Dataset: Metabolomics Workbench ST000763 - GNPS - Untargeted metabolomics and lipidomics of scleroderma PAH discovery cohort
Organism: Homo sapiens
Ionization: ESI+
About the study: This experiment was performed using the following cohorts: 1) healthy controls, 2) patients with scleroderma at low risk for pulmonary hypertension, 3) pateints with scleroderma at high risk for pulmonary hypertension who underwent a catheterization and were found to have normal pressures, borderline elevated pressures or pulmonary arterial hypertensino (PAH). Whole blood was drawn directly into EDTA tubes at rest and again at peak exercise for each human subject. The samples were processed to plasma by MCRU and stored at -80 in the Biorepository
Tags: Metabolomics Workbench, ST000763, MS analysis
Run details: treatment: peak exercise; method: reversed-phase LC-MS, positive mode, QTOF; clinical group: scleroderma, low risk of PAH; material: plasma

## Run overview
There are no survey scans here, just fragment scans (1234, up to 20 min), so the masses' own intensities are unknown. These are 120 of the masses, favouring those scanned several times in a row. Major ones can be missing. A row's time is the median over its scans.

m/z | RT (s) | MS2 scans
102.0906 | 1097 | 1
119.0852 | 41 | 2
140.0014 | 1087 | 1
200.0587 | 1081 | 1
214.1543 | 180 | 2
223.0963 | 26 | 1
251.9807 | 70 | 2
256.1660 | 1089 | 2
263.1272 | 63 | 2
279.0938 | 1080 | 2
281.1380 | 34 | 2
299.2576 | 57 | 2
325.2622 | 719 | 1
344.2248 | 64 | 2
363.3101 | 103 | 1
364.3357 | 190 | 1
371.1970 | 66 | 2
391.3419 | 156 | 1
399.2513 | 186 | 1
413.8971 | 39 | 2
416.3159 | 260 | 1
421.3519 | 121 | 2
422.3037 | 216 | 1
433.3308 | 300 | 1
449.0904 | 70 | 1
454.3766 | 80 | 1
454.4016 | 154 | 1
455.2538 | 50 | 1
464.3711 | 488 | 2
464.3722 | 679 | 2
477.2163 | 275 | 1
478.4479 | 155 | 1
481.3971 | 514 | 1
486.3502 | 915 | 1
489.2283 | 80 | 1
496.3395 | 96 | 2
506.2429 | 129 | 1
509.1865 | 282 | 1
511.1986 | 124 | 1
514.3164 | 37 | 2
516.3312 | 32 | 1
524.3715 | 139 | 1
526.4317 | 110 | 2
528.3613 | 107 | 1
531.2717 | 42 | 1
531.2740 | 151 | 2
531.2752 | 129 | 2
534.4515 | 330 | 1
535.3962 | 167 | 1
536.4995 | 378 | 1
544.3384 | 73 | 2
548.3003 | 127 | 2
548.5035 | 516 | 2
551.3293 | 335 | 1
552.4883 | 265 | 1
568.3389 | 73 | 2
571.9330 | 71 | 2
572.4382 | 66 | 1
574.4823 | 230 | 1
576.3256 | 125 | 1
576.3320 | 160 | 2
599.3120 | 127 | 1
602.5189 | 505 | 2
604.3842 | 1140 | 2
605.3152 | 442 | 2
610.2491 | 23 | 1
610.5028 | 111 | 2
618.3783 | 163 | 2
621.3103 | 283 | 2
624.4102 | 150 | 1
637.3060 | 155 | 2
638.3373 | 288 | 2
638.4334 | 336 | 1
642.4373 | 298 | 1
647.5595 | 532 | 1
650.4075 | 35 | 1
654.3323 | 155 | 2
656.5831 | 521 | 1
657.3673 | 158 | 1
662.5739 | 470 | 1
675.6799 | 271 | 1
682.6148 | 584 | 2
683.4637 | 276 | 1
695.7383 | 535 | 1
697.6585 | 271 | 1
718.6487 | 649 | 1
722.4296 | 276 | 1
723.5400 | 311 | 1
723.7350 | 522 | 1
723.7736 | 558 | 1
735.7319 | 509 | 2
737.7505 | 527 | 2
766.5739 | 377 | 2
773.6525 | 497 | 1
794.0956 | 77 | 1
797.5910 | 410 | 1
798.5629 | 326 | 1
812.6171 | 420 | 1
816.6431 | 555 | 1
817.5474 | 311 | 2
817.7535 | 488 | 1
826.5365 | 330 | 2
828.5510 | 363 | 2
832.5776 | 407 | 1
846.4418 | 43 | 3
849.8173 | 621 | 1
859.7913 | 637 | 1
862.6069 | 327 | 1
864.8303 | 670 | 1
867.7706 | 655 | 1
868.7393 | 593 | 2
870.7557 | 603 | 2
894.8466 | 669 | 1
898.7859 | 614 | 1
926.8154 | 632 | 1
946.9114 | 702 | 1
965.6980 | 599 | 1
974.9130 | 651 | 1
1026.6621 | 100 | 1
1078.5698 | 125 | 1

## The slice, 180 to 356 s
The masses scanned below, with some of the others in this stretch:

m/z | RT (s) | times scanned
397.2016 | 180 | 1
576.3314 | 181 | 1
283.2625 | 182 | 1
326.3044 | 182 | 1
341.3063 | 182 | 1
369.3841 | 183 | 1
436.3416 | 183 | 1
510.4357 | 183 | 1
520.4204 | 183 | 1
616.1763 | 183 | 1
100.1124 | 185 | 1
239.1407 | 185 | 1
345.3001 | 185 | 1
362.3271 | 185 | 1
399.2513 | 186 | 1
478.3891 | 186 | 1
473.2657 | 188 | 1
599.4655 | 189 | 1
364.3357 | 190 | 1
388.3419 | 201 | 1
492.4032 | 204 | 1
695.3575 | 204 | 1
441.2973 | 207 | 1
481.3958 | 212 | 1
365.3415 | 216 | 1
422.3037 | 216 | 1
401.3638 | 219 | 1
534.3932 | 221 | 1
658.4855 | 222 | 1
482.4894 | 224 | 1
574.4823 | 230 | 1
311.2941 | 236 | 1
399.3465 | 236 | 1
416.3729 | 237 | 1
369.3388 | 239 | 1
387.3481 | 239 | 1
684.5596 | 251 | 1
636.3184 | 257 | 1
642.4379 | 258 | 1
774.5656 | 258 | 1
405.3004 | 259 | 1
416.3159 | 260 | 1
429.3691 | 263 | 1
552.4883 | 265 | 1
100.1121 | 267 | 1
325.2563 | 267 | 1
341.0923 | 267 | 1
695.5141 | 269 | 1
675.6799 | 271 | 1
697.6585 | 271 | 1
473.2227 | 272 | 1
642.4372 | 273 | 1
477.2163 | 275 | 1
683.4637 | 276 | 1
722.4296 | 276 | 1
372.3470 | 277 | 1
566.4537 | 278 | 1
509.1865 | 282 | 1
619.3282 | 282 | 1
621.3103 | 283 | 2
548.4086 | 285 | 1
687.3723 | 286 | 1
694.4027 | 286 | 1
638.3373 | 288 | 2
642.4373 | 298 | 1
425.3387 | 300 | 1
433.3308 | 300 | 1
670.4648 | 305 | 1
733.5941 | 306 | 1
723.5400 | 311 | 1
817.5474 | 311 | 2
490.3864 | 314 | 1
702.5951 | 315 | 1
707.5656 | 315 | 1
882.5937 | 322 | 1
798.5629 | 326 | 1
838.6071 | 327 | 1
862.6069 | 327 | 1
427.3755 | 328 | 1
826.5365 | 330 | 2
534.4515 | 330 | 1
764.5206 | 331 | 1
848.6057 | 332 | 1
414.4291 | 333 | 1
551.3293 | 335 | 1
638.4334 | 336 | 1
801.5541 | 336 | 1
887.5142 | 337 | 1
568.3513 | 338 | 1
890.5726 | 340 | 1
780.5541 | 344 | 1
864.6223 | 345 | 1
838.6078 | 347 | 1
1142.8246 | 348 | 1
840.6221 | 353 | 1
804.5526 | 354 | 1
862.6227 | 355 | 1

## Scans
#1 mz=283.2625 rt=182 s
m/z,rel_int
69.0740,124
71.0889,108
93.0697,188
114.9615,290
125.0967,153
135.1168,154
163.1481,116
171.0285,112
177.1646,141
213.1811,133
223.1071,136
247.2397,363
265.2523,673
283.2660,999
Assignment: Neutral losses: H2O to 265.2523. Small ions: 125.0967 C8H13O+.

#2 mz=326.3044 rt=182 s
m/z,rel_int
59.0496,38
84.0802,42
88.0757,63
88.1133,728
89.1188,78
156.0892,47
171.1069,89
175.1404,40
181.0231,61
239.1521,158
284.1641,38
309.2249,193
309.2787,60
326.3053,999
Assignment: Ion formula C20H40NO2+; adduct and structure open.

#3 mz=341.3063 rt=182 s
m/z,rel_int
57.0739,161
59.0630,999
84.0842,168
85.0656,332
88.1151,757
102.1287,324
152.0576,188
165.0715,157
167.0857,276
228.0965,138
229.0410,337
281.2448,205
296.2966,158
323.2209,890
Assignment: Small ions: 102.1287 C6H16N+, 85.0656 C5H9O+.

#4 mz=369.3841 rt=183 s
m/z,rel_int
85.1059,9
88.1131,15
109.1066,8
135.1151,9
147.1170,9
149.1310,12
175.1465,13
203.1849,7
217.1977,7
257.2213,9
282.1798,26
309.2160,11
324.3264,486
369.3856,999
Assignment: Neutral losses: C2H7N to 324.3264. Tentative formulas, best first: C23H49N2O+ 0.35.

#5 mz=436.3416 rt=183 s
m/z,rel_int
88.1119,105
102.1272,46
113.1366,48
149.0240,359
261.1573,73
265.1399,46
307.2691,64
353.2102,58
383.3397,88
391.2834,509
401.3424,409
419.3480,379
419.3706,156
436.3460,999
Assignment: Neutral losses: C2H7N to 391.2834. Small ions: 102.1272 C6H16N+, 88.1119 C5H14N+.

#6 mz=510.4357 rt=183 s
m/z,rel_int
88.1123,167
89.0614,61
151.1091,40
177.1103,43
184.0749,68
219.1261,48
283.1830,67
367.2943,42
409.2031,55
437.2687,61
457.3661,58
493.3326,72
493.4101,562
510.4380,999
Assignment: Ion formula C27H60NO7+; adduct and structure open. Class: Organooxygen compounds. A better scan would help confirm this.
Peaks: 510.4380 C27H60NO7+ (precursor) | 493.4101 C27H57O7+

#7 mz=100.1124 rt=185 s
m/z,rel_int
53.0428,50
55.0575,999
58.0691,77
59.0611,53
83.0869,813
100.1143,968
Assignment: Neutral losses: NH3 to 83.0869.

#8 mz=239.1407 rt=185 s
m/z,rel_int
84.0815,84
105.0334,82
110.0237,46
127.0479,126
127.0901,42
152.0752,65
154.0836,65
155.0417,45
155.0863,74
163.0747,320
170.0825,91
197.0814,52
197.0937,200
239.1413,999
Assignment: Neutral losses: C3H6 to 197.0937. Small ions: 110.0237 C5H4NO2+, 84.0815 C5H10N+. Often a marker: 84.0815 (lysine or pipecolate immonium); isomers are possible.

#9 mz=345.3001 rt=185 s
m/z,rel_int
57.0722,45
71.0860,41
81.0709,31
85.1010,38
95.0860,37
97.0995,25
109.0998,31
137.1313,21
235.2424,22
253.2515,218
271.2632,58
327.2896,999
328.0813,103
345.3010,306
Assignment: A weak lead: MG 17:0, C20H40O4, [M+H]+.
Peaks: 345.3010 C20H41O4+ (precursor) | 327.2896 C20H39O3+ | 271.2632 C17H35O2+ | 71.0860 C5H11+

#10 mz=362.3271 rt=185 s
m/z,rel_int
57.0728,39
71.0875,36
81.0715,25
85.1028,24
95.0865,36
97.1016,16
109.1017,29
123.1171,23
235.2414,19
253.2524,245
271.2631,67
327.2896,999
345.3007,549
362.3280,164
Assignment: Elutes with scan 9, and the two masses fit one molecule, C20H40O4, as [M+H]+ there and [M+NH4]+ here. Likely the lipid MG 17:0 (C20H40O4, [M+NH4]+).
Peaks: 362.3280 C20H44NO4+ (precursor) | 345.3007 C20H41O4+ | 327.2896 C20H39O3+ | 271.2631 C17H35O2+ | 253.2524 C17H33O+

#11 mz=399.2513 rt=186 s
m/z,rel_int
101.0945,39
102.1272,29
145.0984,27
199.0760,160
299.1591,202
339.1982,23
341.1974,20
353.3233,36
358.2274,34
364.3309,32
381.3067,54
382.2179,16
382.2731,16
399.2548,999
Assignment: Small ions: 102.1272 C6H16N+.

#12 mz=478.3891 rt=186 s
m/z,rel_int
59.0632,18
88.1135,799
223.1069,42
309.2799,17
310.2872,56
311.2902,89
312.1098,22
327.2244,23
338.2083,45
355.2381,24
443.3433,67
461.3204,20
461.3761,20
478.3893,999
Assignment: Ion formula C29H52NO4+; adduct and structure open. A better scan would help confirm this.

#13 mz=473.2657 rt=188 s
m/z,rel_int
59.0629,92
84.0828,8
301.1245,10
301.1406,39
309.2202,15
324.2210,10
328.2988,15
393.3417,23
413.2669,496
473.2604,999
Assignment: Tentative formulas, best first: C24H42O7P+ 0.24.

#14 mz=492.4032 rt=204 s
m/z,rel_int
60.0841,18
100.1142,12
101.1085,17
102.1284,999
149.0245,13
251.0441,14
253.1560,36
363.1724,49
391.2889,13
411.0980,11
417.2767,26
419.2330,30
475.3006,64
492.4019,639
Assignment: Ion formula C28H55NNaO4+; adduct and structure open. This ion alone may not settle the call.
Peaks: 492.4019 C28H55NNaO4+ (precursor) | 102.1284 C6H16N+

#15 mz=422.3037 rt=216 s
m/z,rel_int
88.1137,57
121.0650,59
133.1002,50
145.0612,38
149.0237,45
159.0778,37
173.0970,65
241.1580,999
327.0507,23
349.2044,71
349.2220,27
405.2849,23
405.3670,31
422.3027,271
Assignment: Tentative formulas, best first: C28H40NO2+ 0.32.

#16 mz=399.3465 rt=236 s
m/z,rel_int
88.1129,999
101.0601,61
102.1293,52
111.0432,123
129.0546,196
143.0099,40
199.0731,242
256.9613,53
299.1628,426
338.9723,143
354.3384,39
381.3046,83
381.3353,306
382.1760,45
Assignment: Neutral losses: H2O to 381.3353. Small ions: 101.0601 C5H9O2+, 88.1129 C5H14N+.

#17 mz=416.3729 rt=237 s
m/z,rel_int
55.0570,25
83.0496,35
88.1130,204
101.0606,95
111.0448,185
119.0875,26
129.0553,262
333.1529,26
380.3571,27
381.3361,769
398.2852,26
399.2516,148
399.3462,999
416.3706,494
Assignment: Ion formula C24H50NO4+; adduct and structure open.
Peaks: 416.3706 C24H50NO4+ (precursor) | 399.3462 C24H47O4+ | 381.3361 C24H45O3+ | 129.0553 C6H9O3+ | 111.0448 C6H7O2+ | 101.0606 C5H9O2+

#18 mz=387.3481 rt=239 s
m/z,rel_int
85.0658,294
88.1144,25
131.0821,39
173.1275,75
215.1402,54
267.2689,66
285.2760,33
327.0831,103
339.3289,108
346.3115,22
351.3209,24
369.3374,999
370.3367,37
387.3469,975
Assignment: Likely formula C23H46O4 ([M+H]+, ion C23H47O4+). Class: Fatty Acyls.
Possible structures for C23H46O4 [M+H]+ (probability): [3-hydroxy-2-(hydroxymethyl)-2-methylpropyl] octadecanoate, CCCCCCCCCCCCCCCCCC(=O)OCC(C)(CO)CO 34% | not listed 66%
Peaks: 387.3469 C23H47O4+ (precursor) | 369.3374 C23H45O3+ | 267.2689 C18H35O+ | 85.0658 C5H9O+

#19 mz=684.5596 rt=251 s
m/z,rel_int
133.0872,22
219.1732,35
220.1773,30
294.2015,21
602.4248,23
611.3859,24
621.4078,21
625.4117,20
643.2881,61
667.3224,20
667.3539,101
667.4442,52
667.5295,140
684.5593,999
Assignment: Not annotated.

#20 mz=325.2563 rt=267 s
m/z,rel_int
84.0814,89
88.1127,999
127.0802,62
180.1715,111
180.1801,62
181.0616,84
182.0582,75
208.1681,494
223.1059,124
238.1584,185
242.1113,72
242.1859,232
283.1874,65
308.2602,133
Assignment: Small ions: 88.1127 C5H14N+, 84.0814 C5H10N+.

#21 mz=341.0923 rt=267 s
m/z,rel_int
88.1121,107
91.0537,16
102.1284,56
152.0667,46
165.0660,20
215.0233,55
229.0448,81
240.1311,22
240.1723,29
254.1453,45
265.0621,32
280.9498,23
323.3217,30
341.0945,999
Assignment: Small ions: 102.1284 C6H16N+, 91.0537 C7H7+, 88.1121 C5H14N+. Often a marker: 91.0537 (benzyl or tropylium); isomers are possible.

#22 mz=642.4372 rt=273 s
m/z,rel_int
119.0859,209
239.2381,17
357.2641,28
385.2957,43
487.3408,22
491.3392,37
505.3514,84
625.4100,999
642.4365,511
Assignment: Formula only (level 4): ion C38H60NO7+; adduct uncertain.
Peaks: 642.4365 C38H60NO7+ (precursor) | 625.4100 C38H57O7+ | 505.3514 C30H49O6+ | 385.2957 C22H41O5+ | 119.0859 C9H11+

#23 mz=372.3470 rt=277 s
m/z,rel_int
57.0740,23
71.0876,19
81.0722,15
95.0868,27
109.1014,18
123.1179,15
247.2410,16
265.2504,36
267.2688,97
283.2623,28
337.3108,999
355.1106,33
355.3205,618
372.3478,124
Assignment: Likely formula C22H42O3 ([M+NH4]+, ion C22H46NO3+).
Peaks: 372.3478 C22H46NO3+ (precursor) | 355.3205 C22H43O3+ | 337.3108 C22H41O2+ | 267.2688 C18H35O+

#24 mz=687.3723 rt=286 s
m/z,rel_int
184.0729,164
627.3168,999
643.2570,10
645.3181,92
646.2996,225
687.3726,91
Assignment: Tentative formulas, best first: C38H55O11+ 0.23.

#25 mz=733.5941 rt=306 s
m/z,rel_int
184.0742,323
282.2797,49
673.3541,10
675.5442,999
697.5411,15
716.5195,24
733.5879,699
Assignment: Tentative formulas, best first: C40H81N2O9+ 0.22.

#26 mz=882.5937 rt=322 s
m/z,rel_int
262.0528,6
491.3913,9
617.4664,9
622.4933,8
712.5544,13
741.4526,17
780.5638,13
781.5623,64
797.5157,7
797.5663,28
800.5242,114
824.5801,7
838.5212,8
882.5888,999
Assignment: A weak lead: Hex2Cer 34:2;O2, C46H85NO13, [M+Na]+. This ion alone may not settle the call.
Peaks: 882.5888 C46H85NNaO13+ (precursor) | 617.4664 C34H65O9+ | 262.0528 C7H13NNaO8+

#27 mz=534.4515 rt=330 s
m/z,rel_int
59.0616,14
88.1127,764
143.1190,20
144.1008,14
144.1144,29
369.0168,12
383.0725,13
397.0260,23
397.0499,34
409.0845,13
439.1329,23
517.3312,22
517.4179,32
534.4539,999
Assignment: Tentative composition C33H60NO4+. A better scan would help confirm this.
Peaks: 534.4539 C33H60NO4+ (precursor) | 88.1127 C5H14N+

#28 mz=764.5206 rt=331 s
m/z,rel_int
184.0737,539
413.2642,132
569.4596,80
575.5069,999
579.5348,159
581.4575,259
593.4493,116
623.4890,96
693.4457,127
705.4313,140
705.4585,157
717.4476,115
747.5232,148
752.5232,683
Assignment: Likely formula C41H76NO8P ([M+Na]+, ion C41H76NNaO8P+). Class: Glycerophospholipids. A better scan would help confirm this.
Peaks: 693.4457 C37H67NaO8P+ | 569.4596 C37H61O4+

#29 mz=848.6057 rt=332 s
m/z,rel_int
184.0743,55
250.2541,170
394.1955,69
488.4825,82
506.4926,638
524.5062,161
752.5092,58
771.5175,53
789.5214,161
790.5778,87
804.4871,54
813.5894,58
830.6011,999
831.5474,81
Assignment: Likely the lipid Hex2Cer 33:1;O2 (C45H85NO13, [M+H]+).
Peaks: 830.6011 C45H84NO12+ | 524.5062 C33H66NO3+ | 506.4926 C33H64NO2+ | 488.4825 C33H62NO+ | 250.2541 C17H32N+

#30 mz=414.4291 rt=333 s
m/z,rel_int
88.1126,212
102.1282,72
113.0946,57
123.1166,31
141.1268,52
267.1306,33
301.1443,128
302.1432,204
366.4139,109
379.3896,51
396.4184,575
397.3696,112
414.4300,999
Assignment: Ion formula C26H56NO2+; adduct and structure open.

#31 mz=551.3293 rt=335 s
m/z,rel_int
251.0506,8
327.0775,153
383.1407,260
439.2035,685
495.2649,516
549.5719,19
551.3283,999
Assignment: [M+H]+ of C34H47O4P; best candidate, uncertain: bis(2,4-ditert-butylphenyl) phenyl phosphate, CC(C)(C)c1ccc(OP(=O)(Oc2ccccc2)Oc2ccc(C(C)(C)C)cc2C(C)(C)C)c(C(C)(C)C)c1. Class: Organic phosphoric acids and derivatives.
Possible structures for C34H47O4P [M+H]+ (probability): bis(2,4-ditert-butylphenyl) phenyl phosphate, CC(C)(C)c1ccc(OP(=O)(Oc2ccccc2)Oc2ccc(C(C)(C)C)cc2C(C)(C)C)c(C(C)(C)C)c1 55% | not listed 45%
Peaks: 551.3283 C34H48O4P+ (precursor) | 495.2649 C30H40O4P+ | 439.2035 C26H32O4P+ | 383.1407 C22H24O4P+ | 327.0775 C18H16O4P+

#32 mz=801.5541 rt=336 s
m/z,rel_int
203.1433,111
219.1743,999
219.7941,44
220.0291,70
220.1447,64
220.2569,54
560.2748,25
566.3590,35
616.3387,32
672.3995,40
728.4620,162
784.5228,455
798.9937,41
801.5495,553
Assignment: [M+NH4]+ of C48H69N3O6; best candidate, uncertain: Irganox 3114, CC(C)(C)c1cc(Cn2c(=O)n(Cc3cc(C(C)(C)C)c(O)c(C(C)(C)C)c3)c(=O)n(Cc3cc(C(C)(C)C)c(O)c(C(C)(C)C)c3)c2=O)cc(C(C)(C)C)c1O. Class: Benzene and substituted derivatives.
Possible structures for C48H69N3O6 [M+NH4]+ (probability): Irganox 3114, CC(C)(C)c1cc(Cn2c(=O)n(Cc3cc(C(C)(C)C)c(O)c(C(C)(C)C)c3)c(=O)n(Cc3cc(C(C)(C)C)c(O)c(C(C)(C)C)c3)c2=O)cc(C(C)(C)C)c1O 66% | not listed 34%
Peaks: 801.5495 C48H73N4O6+ (precursor) | 728.4620 C44H62N3O6+ | 220.1447 C12H18N3O+ | 219.1743 C15H23O+ | 203.1433 C14H19O+

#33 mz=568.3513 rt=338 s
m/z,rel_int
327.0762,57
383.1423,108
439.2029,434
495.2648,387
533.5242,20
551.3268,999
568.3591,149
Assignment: Likely formula C34H47O4P ([M+NH4]+, ion C34H51NO4P+).
Possible structures for C34H47O4P [M+NH4]+ (probability): bis(2,4-ditert-butylphenyl) phenyl phosphate, CC(C)(C)c1ccc(OP(=O)(Oc2ccccc2)Oc2ccc(C(C)(C)C)cc2C(C)(C)C)c(C(C)(C)C)c1 22% | CC(C)(C)c1ccc(OP(=O)(Oc2ccc(C(C)(C)C)cc2)Oc2ccc(C(C)(C)C)cc2C(C)(C)C)cc1 (in silico) 12% | not listed 66%
Peaks: 568.3591 C34H51NO4P+ (precursor) | 551.3268 C34H48O4P+ | 495.2648 C30H40O4P+ | 439.2029 C26H32O4P+ | 383.1423 C22H24O4P+

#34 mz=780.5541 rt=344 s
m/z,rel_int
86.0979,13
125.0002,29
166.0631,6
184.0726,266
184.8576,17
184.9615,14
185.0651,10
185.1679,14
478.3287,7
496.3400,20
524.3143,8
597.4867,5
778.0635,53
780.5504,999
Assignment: Fragments are those of a phosphatidylcholine. Mass fits PC 36:5, C44H78NO8P, as [M+H]+.
Peaks: 780.5504 C44H79NO8P+ (precursor) | 496.3400 C24H51NO7P+ | 125.0002 C2H6O4P+

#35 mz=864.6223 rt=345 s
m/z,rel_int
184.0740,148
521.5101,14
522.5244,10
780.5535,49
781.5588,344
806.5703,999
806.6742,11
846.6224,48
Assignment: Tentative composition C46H88NO13+. The selected precursor is its M+2 isotope peak.

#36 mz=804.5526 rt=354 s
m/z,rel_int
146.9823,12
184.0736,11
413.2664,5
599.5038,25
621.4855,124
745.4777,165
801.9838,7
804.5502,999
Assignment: Likely formula C44H80NO8P ([M+Na]+, ion C44H80NNaO8P+). Class: Glycerophospholipids.
Peaks: 804.5502 C44H80NNaO8P+ (precursor) | 745.4777 C41H71NaO8P+ | 146.9823 C2H5NaO4P+

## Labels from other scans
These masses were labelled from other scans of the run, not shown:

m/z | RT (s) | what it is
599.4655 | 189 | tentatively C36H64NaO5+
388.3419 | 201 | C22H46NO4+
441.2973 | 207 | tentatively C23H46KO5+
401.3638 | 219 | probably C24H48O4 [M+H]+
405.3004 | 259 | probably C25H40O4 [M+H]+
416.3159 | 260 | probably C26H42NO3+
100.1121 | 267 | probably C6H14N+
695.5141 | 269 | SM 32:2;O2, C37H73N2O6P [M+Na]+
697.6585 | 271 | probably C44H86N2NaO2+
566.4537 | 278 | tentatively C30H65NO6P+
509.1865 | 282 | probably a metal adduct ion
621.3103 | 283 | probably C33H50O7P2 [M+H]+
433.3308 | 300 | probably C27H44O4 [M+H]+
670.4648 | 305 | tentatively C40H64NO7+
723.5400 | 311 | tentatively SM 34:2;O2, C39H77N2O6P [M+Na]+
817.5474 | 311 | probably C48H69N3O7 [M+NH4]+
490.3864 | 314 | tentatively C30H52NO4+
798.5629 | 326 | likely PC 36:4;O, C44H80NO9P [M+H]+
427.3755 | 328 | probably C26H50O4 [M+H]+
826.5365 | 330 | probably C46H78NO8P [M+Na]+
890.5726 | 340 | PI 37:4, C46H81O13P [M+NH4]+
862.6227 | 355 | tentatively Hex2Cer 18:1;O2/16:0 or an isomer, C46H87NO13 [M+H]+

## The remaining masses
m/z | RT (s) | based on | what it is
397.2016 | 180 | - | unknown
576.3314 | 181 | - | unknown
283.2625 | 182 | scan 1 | unknown
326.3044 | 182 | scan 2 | probably C20H40NO2+
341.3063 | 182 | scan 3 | unknown
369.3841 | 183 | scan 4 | unknown
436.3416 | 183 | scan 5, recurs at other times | unknown (perhaps background, or a peak's tail)
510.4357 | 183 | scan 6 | probably C27H60NO7+
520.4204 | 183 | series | probably a PEG-type polymer or detergent, one of a series 44.026 Da apart in neutral mass
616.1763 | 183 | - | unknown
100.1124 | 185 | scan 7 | unknown
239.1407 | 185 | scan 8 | unknown
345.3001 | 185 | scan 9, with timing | probably [M+H]+ of the molecule that gives 362.3271 (likely MG 17:0)
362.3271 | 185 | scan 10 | likely MG 17:0, C20H40O4 [M+NH4]+
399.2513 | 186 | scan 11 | unknown
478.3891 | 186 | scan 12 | probably C29H52NO4+
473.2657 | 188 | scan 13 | unknown
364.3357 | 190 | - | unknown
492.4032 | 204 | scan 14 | probably C28H55NNaO4+
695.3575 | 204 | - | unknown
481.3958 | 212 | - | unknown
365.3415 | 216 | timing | probably [M+H-2H2O]+ of the molecule that gives 401.3638 (C24H48O4)
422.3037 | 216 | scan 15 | unknown
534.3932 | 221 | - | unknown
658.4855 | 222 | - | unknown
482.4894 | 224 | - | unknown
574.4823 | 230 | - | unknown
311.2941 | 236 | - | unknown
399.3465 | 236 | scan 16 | unknown
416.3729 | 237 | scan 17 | C24H50NO4+
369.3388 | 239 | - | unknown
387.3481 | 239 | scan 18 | probably C23H46O4 [M+H]+
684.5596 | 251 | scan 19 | unknown
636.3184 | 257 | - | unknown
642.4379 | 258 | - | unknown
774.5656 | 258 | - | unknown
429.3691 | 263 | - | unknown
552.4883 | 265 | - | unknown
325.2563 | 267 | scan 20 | unknown
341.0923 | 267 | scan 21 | unknown
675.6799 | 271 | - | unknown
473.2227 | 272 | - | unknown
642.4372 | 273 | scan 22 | C38H60NO7+
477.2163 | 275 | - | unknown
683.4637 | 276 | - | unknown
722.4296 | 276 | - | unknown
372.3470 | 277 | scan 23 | probably C22H42O3 [M+NH4]+
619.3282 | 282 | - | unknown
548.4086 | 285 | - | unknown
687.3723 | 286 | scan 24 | unknown
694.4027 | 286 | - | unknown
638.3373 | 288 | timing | probably [M+NH4]+ of the molecule that gives 621.3103 (C33H50O7P2)
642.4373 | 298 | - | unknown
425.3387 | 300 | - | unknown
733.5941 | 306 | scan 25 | unknown
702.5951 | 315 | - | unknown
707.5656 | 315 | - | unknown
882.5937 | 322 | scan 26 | tentatively Hex2Cer 34:2;O2, C46H85NO13 [M+Na]+
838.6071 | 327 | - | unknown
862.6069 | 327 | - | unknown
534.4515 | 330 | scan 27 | tentatively C33H60NO4+
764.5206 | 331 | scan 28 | probably C41H76NO8P [M+Na]+
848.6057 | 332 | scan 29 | likely Hex2Cer 33:1;O2, C45H85NO13 [M+H]+
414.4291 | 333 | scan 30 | probably C26H56NO2+
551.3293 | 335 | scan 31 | tentatively bis(2,4-ditert-butylphenyl) phenyl phosphate, C34H47O4P [M+H]+, usually a lab contaminant
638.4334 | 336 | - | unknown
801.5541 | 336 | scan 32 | tentatively Irganox 3114, C48H69N3O6 [M+NH4]+, usually a lab contaminant
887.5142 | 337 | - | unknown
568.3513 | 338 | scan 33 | probably C34H47O4P [M+NH4]+
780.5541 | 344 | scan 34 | PC 36:5, C44H78NO8P [M+H]+
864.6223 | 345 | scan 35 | perhaps an isotope peak of C46H88NO13+
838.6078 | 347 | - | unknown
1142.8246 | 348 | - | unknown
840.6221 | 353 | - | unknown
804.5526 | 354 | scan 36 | probably C44H80NO8P [M+Na]+

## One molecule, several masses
- At 185 s, 2 masses probably come from one molecule, likely MG 17:0 (C20H40O4): 362.3271 [M+NH4]+ and 345.3001 [M+H]+.
- At 219 s, 2 masses probably come from one molecule, C24H48O4: 401.3638 [M+H]+ and 365.3415 [M+H-2H2O]+.
- At 283 s, 2 masses probably come from one molecule, C33H50O7P2: 621.3103 [M+H]+ and 638.3373 [M+NH4]+.